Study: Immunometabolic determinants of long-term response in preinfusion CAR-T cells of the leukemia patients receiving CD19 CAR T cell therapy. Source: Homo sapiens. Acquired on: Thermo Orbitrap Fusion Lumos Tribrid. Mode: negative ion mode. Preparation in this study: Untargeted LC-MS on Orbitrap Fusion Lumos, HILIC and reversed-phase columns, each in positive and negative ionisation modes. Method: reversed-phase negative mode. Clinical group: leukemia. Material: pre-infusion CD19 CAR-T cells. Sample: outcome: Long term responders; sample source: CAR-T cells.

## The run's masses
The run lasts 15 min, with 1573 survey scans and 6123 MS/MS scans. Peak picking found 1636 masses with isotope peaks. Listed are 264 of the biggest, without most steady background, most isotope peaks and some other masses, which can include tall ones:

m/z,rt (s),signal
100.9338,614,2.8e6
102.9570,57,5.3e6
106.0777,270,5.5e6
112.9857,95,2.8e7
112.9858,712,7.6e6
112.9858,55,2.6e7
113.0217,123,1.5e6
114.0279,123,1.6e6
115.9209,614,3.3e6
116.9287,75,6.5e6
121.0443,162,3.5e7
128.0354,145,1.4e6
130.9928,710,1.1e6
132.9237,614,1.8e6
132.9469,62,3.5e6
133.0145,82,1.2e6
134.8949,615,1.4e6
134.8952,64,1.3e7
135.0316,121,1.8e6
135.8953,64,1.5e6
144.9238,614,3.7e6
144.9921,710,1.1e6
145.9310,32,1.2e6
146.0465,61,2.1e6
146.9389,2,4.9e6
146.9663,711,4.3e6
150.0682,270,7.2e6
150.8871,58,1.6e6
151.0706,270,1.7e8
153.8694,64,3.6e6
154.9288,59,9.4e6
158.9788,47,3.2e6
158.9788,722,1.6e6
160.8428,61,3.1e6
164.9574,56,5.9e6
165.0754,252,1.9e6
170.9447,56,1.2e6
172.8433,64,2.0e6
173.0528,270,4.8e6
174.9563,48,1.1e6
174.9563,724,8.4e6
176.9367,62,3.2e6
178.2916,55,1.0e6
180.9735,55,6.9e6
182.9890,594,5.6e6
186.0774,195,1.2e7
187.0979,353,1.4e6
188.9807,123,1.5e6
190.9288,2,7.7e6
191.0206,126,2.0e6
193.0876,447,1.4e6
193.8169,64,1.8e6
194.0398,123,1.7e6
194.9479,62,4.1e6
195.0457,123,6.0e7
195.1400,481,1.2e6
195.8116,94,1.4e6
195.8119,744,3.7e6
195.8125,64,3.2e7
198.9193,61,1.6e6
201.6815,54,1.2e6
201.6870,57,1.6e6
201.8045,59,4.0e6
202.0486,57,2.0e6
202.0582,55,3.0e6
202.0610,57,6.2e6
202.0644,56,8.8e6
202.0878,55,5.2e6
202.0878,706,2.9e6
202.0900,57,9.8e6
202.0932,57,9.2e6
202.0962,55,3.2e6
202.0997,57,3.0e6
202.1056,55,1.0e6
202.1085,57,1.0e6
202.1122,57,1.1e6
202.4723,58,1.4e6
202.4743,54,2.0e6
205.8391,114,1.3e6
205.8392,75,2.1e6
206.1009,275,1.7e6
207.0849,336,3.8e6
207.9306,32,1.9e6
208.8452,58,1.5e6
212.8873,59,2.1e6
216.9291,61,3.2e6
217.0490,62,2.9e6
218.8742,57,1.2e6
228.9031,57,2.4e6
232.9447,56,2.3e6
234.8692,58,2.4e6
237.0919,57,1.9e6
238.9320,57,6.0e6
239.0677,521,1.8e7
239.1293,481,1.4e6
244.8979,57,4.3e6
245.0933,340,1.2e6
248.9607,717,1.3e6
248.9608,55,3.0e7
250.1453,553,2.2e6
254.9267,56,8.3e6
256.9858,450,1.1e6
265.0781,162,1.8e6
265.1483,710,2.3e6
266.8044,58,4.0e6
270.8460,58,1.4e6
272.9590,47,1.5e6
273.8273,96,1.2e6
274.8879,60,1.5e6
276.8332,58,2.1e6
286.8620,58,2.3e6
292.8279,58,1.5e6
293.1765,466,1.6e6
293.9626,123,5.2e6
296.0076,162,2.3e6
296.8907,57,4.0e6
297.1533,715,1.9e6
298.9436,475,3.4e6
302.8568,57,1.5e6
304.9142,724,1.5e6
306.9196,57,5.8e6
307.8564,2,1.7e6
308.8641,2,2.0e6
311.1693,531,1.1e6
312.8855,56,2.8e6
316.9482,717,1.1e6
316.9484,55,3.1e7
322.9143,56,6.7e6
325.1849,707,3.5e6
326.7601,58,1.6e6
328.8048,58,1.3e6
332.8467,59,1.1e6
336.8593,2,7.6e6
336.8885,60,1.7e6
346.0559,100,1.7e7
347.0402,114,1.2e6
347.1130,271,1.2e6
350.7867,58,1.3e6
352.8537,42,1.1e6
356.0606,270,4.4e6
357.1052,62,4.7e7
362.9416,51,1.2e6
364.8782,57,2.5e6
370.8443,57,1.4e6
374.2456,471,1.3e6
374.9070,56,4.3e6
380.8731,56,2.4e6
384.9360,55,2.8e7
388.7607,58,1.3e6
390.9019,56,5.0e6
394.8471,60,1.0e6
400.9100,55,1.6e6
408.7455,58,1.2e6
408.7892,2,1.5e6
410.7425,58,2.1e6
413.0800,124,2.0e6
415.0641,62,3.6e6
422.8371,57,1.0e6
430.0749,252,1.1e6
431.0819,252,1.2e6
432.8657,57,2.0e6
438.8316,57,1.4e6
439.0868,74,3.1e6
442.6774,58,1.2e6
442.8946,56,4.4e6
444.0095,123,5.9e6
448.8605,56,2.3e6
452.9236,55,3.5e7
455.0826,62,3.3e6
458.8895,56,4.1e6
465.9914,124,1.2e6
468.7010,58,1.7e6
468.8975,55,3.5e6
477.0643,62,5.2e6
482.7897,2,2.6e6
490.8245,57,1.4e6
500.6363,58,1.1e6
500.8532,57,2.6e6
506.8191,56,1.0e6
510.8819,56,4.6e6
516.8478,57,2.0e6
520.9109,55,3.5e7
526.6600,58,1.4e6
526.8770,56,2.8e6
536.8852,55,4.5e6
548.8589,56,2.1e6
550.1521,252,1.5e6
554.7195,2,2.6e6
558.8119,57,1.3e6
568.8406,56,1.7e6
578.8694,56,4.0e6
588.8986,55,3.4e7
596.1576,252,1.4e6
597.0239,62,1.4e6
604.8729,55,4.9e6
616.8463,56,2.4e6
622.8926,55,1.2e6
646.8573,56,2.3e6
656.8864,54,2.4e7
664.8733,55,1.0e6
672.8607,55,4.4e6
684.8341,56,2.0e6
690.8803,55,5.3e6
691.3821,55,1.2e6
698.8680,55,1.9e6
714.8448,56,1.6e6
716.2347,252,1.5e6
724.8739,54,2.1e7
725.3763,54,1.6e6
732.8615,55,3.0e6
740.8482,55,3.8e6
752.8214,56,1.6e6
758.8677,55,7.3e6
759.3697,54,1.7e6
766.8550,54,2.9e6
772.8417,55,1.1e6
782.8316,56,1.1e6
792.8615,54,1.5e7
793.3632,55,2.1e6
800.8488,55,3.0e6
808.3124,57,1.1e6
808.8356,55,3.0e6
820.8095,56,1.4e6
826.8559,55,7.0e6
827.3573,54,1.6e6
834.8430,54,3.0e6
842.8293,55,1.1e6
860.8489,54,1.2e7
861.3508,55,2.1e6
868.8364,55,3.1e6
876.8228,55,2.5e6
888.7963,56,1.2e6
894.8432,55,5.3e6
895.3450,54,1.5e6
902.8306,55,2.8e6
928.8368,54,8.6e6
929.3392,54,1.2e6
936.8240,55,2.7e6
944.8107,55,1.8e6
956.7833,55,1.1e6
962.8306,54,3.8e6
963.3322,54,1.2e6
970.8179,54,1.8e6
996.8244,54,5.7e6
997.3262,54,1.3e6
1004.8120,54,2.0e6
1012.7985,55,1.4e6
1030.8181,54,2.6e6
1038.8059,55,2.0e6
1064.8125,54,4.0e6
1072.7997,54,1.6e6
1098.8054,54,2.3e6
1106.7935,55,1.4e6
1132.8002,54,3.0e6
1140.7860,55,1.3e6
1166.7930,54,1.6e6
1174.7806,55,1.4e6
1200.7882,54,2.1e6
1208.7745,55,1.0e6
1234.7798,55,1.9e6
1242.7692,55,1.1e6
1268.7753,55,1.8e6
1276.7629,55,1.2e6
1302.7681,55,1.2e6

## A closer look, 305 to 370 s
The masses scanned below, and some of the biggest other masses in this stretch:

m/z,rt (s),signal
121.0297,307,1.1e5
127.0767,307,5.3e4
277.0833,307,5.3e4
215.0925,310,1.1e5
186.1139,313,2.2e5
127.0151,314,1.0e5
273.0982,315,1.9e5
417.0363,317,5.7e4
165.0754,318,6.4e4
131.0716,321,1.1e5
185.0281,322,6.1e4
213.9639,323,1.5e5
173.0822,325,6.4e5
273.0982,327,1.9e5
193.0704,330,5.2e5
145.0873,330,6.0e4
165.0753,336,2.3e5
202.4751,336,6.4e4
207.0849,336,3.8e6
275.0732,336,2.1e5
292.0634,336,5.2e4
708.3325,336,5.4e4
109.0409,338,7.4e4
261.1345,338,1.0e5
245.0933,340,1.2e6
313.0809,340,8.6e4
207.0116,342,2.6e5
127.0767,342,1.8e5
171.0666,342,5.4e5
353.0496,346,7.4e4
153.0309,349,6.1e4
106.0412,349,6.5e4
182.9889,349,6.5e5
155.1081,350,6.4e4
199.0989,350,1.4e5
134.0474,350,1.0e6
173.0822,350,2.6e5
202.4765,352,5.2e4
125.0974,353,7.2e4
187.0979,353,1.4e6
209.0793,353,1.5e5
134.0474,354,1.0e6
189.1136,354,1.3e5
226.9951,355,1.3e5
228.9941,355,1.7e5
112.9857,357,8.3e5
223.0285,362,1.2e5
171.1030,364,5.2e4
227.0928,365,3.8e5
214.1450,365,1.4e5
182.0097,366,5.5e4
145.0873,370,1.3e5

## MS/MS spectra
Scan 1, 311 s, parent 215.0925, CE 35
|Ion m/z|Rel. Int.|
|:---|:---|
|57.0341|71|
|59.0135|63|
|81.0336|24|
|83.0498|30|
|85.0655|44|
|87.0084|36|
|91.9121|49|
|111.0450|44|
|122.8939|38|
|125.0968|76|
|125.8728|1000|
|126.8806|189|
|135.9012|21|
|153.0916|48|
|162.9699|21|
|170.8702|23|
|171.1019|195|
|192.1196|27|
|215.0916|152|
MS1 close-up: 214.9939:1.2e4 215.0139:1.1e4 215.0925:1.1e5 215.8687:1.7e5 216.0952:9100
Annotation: Ion formula probably C10H15O5-. The call may need more than this one scan. Some main peaks are unassigned, so the spectrum may be mixed.

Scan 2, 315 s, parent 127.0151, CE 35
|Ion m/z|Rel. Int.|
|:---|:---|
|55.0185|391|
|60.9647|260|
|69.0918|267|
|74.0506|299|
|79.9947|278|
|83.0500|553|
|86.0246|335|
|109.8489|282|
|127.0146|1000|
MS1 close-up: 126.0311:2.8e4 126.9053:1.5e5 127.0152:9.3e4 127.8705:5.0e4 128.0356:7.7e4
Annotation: Ion formula probably C4H3N2O3-. The spectrum may be mixed.

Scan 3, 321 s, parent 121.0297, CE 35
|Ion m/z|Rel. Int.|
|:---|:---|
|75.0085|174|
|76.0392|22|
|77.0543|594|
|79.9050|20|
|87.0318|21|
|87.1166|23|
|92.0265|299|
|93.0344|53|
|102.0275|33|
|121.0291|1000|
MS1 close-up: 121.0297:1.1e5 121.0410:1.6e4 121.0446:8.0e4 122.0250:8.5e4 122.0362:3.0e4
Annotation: The ion is C7H5O2-. The spectrum may be mixed.

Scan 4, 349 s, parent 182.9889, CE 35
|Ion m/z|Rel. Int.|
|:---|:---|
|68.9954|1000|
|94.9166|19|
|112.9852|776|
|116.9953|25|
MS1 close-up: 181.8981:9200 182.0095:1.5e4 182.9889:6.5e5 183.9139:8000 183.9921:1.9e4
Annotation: The ion is C3HF6O2-. Estimated probability 0.92.
Peak formulas, by exact mass: 68.9954: CF3- (C2HF3O2 lost) | 112.9852: C2F3O2- (CHF3 lost)

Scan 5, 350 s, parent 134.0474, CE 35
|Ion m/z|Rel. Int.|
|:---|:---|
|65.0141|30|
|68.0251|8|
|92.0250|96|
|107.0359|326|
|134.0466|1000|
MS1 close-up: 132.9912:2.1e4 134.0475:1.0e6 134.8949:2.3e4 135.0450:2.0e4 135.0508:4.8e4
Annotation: C5H5N5, seen as [M-H]-; assigned to Adenine, Nc1nc[nH]c2ncnc1-2. Estimated probability 0.95.
Peak formulas, by exact mass: 65.0141: C3HN2- (C2H3N3 lost) | 92.0250: C4H2N3- (CH2N2 lost) | 107.0359: C4H3N4- (HCN lost) | 134.0466: precursor
Candidates for C5H5N5 [M-H]-, with the chance of each: Adenine, Nc1nc[nH]c2ncnc1-2 95% | something else 5%

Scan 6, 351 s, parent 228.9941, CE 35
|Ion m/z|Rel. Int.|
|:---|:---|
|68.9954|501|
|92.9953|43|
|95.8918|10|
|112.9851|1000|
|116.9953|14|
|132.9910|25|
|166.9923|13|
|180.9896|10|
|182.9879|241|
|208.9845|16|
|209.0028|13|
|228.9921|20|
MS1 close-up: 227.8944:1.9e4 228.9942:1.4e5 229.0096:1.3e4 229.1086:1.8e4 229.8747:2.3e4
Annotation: The ion is C4H3F6O4-. Estimated probability 0.99.
Peak formulas, by exact mass: 68.9954: CF3- (C3H3F3O4 lost) | 92.9953: C3F3- | 112.9851: C2F3O2- (C2H3F3O2 lost) | 182.9879: C3HF6O2- (CH2O2 lost) | 228.9921: precursor

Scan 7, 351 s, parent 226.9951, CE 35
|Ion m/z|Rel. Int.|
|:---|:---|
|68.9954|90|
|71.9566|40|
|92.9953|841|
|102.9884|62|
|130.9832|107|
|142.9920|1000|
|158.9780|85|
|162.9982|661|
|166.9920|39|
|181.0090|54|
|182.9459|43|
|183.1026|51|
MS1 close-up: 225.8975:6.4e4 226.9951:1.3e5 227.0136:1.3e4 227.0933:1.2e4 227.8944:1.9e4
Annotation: The ion is C5H2F7O2-. Estimated probability 0.99.
Peak formulas, by exact mass: 68.9954: CF3- (C4H2F4O2 lost) | 92.9953: C3F3- (C2H2F4O2 lost) | 142.9920: C4F5- (CH2F2O2 lost) | 162.9982: C4HF6- (CHFO2 lost)

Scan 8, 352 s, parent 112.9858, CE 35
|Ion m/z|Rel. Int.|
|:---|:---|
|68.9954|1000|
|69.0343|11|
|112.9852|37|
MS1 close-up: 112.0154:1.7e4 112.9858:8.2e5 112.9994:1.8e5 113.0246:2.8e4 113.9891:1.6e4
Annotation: The ion is C2F3O2-. May be an in-source fragment. Estimated probability 0.91.
Peak formulas, by exact mass: 68.9954: CF3- (CO2 lost) | 112.9852: precursor

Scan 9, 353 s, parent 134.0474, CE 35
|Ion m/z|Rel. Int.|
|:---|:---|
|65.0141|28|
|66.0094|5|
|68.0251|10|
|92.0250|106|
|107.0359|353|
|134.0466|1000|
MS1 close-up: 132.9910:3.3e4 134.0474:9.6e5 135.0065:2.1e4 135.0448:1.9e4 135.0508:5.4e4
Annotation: C5H5N5, seen as [M-H]-; assigned to Adenine, Nc1nc[nH]c2ncnc1-2. Estimated probability 0.95.
Peak formulas, by exact mass: 65.0141: C3HN2- (C2H3N3 lost) | 92.0250: C4H2N3- (CH2N2 lost) | 107.0359: C4H3N4- (HCN lost) | 134.0466: precursor
Candidates for C5H5N5 [M-H]-, with the chance of each: Adenine, Nc1nc[nH]c2ncnc1-2 95% | something else 5%

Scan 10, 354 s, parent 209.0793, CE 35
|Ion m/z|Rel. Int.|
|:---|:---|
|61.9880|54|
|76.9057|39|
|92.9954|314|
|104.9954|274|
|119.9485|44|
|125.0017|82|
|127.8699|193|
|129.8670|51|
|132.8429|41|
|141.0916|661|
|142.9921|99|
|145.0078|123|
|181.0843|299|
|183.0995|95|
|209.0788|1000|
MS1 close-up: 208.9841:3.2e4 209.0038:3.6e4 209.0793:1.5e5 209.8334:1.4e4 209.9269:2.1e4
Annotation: Ion formula probably C9H14NaO4-. This ion alone may not settle the call. Estimated probability 0.86.
Peak formulas, by exact mass: 92.9954: C3H2NaO2- (C6H12O2 lost) | 104.9954: C4H2NaO2- (C5H12O2 lost) | 141.0916: C8H13O2- (CHNaO2 lost) | 181.0843: C8H14NaO3- (CO lost) | 209.0788: precursor

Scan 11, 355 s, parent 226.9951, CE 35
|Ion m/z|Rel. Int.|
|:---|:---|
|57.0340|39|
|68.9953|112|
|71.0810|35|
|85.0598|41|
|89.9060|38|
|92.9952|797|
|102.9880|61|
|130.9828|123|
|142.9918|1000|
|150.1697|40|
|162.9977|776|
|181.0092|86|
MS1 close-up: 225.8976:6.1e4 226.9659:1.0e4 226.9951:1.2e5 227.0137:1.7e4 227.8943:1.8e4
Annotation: The ion is C5H2F7O2-. Estimated probability 0.99.
Peak formulas, by exact mass: 68.9953: CF3- (C4H2F4O2 lost) | 92.9952: C3F3- (C2H2F4O2 lost) | 142.9918: C4F5- (CH2F2O2 lost) | 162.9977: C4HF6- (CHFO2 lost)

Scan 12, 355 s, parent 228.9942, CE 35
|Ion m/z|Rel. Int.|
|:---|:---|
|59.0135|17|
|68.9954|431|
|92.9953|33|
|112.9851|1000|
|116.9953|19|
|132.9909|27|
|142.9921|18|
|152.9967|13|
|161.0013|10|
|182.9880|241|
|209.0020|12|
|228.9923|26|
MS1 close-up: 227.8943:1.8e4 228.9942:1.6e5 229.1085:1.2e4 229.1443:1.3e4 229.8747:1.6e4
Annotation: The ion is C4H3F6O4-. Estimated probability 0.99. Likely class: Organooxygen compounds.
Peak formulas, by exact mass: 68.9954: CF3- (C3H3F3O4 lost) | 112.9851: C2F3O2- (C2H3F3O2 lost) | 182.9880: C3HF6O2- (CH2O2 lost) | 228.9923: precursor

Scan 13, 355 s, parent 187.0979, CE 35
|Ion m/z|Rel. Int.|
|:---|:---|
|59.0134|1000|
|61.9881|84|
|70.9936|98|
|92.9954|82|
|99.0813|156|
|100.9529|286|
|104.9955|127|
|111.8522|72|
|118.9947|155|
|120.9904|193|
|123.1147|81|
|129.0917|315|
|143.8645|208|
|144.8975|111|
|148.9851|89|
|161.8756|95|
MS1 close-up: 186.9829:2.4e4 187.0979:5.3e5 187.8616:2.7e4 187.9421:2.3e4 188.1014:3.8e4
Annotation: The ion is C9H15O4-. Estimated probability 0.95.
Peak formulas, by exact mass: 59.0134: C2H3O2- (C7H12O2 lost) | 99.0813: C6H11O- (C3H4O3 lost) | 129.0917: C7H13O2- (C2H2O2 lost)

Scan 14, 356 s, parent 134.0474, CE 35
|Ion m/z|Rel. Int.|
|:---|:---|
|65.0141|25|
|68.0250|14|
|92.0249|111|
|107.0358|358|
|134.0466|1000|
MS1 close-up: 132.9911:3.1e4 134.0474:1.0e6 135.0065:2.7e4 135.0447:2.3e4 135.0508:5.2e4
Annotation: C5H5N5, seen as [M-H]-; assigned to Adenine, Nc1nc[nH]c2ncnc1-2. Estimated probability 0.95.
Peak formulas, by exact mass: 65.0141: C3HN2- (C2H3N3 lost) | 92.0249: C4H2N3- (CH2N2 lost) | 107.0358: C4H3N4- (HCN lost) | 134.0466: precursor
Candidates for C5H5N5 [M-H]-, with the chance of each: Adenine, Nc1nc[nH]c2ncnc1-2 95% | something else 5%

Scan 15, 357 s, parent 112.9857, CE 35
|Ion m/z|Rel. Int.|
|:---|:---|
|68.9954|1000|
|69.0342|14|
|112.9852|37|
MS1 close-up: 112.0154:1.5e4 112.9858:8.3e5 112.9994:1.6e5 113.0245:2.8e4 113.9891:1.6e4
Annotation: The ion is C2F3O2-. May be an in-source fragment. Estimated probability 0.98.
Peak formulas, by exact mass: 68.9954: CF3- (CO2 lost) | 112.9852: precursor

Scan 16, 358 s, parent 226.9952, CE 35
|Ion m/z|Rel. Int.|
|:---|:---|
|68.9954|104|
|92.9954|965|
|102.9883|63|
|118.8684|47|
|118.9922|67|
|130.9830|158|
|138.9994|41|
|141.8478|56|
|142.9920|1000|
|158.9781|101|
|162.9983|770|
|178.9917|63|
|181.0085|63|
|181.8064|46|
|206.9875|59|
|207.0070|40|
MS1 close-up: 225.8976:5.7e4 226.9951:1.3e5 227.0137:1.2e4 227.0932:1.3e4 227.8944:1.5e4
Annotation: The ion is C5H2F7O2-. Estimated probability 0.99.
Peak formulas, by exact mass: 68.9954: CF3- (C4H2F4O2 lost) | 92.9954: C3F3- (C2H2F4O2 lost) | 142.9920: C4F5- (CH2F2O2 lost) | 162.9983: C4HF6- (CHFO2 lost) | 206.9875: C5HF6O2- (HF lost)

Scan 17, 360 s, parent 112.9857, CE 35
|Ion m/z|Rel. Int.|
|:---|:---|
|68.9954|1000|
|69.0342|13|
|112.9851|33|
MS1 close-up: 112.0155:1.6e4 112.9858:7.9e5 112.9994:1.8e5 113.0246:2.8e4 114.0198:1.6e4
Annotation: The ion is C2F3O2-. May be an in-source fragment. Estimated probability 0.91.
Peak formulas, by exact mass: 68.9954: CF3- (CO2 lost) | 112.9851: precursor

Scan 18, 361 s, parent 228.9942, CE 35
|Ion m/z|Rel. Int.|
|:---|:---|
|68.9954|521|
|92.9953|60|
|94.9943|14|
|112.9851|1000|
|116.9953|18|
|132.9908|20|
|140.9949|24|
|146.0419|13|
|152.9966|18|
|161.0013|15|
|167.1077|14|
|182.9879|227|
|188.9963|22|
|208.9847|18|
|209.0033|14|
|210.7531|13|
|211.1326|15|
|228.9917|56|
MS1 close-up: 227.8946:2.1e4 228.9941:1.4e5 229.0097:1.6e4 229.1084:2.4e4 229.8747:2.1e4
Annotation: The ion is C4H3F6O4-. Estimated probability 0.99.
Peak formulas, by exact mass: 68.9954: CF3- (C3H3F3O4 lost) | 92.9953: C3F3- | 112.9851: C2F3O2- (C2H3F3O2 lost) | 182.9879: C3HF6O2- (CH2O2 lost) | 228.9917: precursor

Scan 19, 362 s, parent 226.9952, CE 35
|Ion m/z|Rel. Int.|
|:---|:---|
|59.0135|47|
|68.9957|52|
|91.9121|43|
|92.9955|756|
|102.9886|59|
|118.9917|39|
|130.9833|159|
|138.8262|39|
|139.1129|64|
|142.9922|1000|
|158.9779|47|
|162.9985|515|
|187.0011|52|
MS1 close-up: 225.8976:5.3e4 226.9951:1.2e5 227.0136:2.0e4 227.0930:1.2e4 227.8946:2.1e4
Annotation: The ion is C5H2F7O2-. Estimated probability 0.99.
Peak formulas, by exact mass: 68.9957: CF3- (C4H2F4O2 lost) | 92.9955: C3F3- (C2H2F4O2 lost) | 142.9922: C4F5- (CH2F2O2 lost) | 162.9985: C4HF6- (CHFO2 lost)

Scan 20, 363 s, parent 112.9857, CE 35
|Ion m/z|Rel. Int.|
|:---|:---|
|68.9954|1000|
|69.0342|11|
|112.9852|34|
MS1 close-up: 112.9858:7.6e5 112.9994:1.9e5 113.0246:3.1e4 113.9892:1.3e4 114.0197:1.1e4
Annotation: The ion is C2F3O2-. May be an in-source fragment. Estimated probability 0.91.
Peak formulas, by exact mass: 68.9954: CF3- (CO2 lost) | 112.9852: precursor

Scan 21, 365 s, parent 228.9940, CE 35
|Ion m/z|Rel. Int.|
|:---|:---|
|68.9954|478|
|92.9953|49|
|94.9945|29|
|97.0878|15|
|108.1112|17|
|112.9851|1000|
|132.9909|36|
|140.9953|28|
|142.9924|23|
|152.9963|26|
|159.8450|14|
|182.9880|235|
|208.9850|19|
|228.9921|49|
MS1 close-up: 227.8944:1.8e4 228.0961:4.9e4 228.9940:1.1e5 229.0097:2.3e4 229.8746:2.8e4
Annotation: The ion is C4H3F6O4-. Estimated probability 0.99.
Peak formulas, by exact mass: 68.9954: CF3- (C3H3F3O4 lost) | 92.9953: C3F3- | 112.9851: C2F3O2- (C2H3F3O2 lost) | 182.9880: C3HF6O2- (CH2O2 lost) | 228.9921: precursor

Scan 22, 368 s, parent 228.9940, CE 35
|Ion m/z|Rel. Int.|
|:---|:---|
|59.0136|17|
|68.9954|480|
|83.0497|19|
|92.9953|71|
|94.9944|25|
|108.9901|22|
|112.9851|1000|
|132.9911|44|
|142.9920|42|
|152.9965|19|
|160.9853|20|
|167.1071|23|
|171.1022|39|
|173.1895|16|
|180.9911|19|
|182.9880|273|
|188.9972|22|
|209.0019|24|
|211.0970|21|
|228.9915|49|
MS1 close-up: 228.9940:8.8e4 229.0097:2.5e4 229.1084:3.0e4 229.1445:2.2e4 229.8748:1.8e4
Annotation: The ion is C4H3F6O4-. Estimated probability 0.99.
Peak formulas, by exact mass: 68.9954: CF3- (C3H3F3O4 lost) | 92.9953: C3F3- | 112.9851: C2F3O2- (C2H3F3O2 lost) | 132.9911: C2HF4O2- (C2H2F2O2 lost) | 142.9920: C4F5- | 182.9880: C3HF6O2- (CH2O2 lost) | 228.9915: precursor

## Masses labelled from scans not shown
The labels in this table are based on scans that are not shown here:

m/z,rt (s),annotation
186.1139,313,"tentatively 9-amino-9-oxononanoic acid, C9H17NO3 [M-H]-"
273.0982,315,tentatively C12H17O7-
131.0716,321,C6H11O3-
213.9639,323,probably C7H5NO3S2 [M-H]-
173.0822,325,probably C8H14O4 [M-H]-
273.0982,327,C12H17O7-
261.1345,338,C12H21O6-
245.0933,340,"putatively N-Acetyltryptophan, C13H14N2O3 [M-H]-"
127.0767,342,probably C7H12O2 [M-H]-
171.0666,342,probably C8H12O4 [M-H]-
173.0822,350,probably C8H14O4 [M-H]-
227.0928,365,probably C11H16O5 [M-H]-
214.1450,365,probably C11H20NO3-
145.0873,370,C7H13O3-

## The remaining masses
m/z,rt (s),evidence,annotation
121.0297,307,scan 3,probably C7H5O2- (the spectrum may be mixed)
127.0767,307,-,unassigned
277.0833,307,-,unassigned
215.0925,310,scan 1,tentatively C10H15O5- (the spectrum may be mixed)
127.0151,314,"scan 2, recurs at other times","tentatively C4H3N2O3- (the spectrum may be mixed) (perhaps background, or a peak's tail)"
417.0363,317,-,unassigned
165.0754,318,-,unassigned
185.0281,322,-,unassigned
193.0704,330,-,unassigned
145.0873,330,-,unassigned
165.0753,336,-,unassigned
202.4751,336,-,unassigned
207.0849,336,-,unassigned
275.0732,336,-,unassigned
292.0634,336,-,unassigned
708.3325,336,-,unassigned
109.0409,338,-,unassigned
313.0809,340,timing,probably [M-H+HCOONa]- of the molecule that gives 245.0933 (putatively N-Acetyltryptophan)
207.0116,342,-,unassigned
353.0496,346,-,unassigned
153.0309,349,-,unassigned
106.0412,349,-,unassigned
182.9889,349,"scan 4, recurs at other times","C3HF6O2- (perhaps background, or a peak's tail)"
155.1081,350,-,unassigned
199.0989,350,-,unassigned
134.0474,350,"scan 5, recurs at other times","Adenine, C5H5N5 [M-H]- (perhaps background, or a peak's tail)"
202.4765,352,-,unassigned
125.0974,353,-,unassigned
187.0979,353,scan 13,C9H15O4-
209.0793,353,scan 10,tentatively C9H14NaO4-
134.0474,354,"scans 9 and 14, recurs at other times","Adenine, C5H5N5 [M-H]- (perhaps background, or a peak's tail)"
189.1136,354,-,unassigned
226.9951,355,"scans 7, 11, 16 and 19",C5H2F7O2-
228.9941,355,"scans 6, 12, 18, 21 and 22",C4H3F6O4-
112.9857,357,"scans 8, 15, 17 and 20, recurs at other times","probably C2F3O2- (perhaps background, or a peak's tail)"
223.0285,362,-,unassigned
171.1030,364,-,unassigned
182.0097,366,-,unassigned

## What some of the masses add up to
- At 340 s, 2 masses probably come from one molecule, putatively N-Acetyltryptophan (C13H14N2O3): 245.0933 [M-H]- and 313.0809 [M-H+HCOONa]-.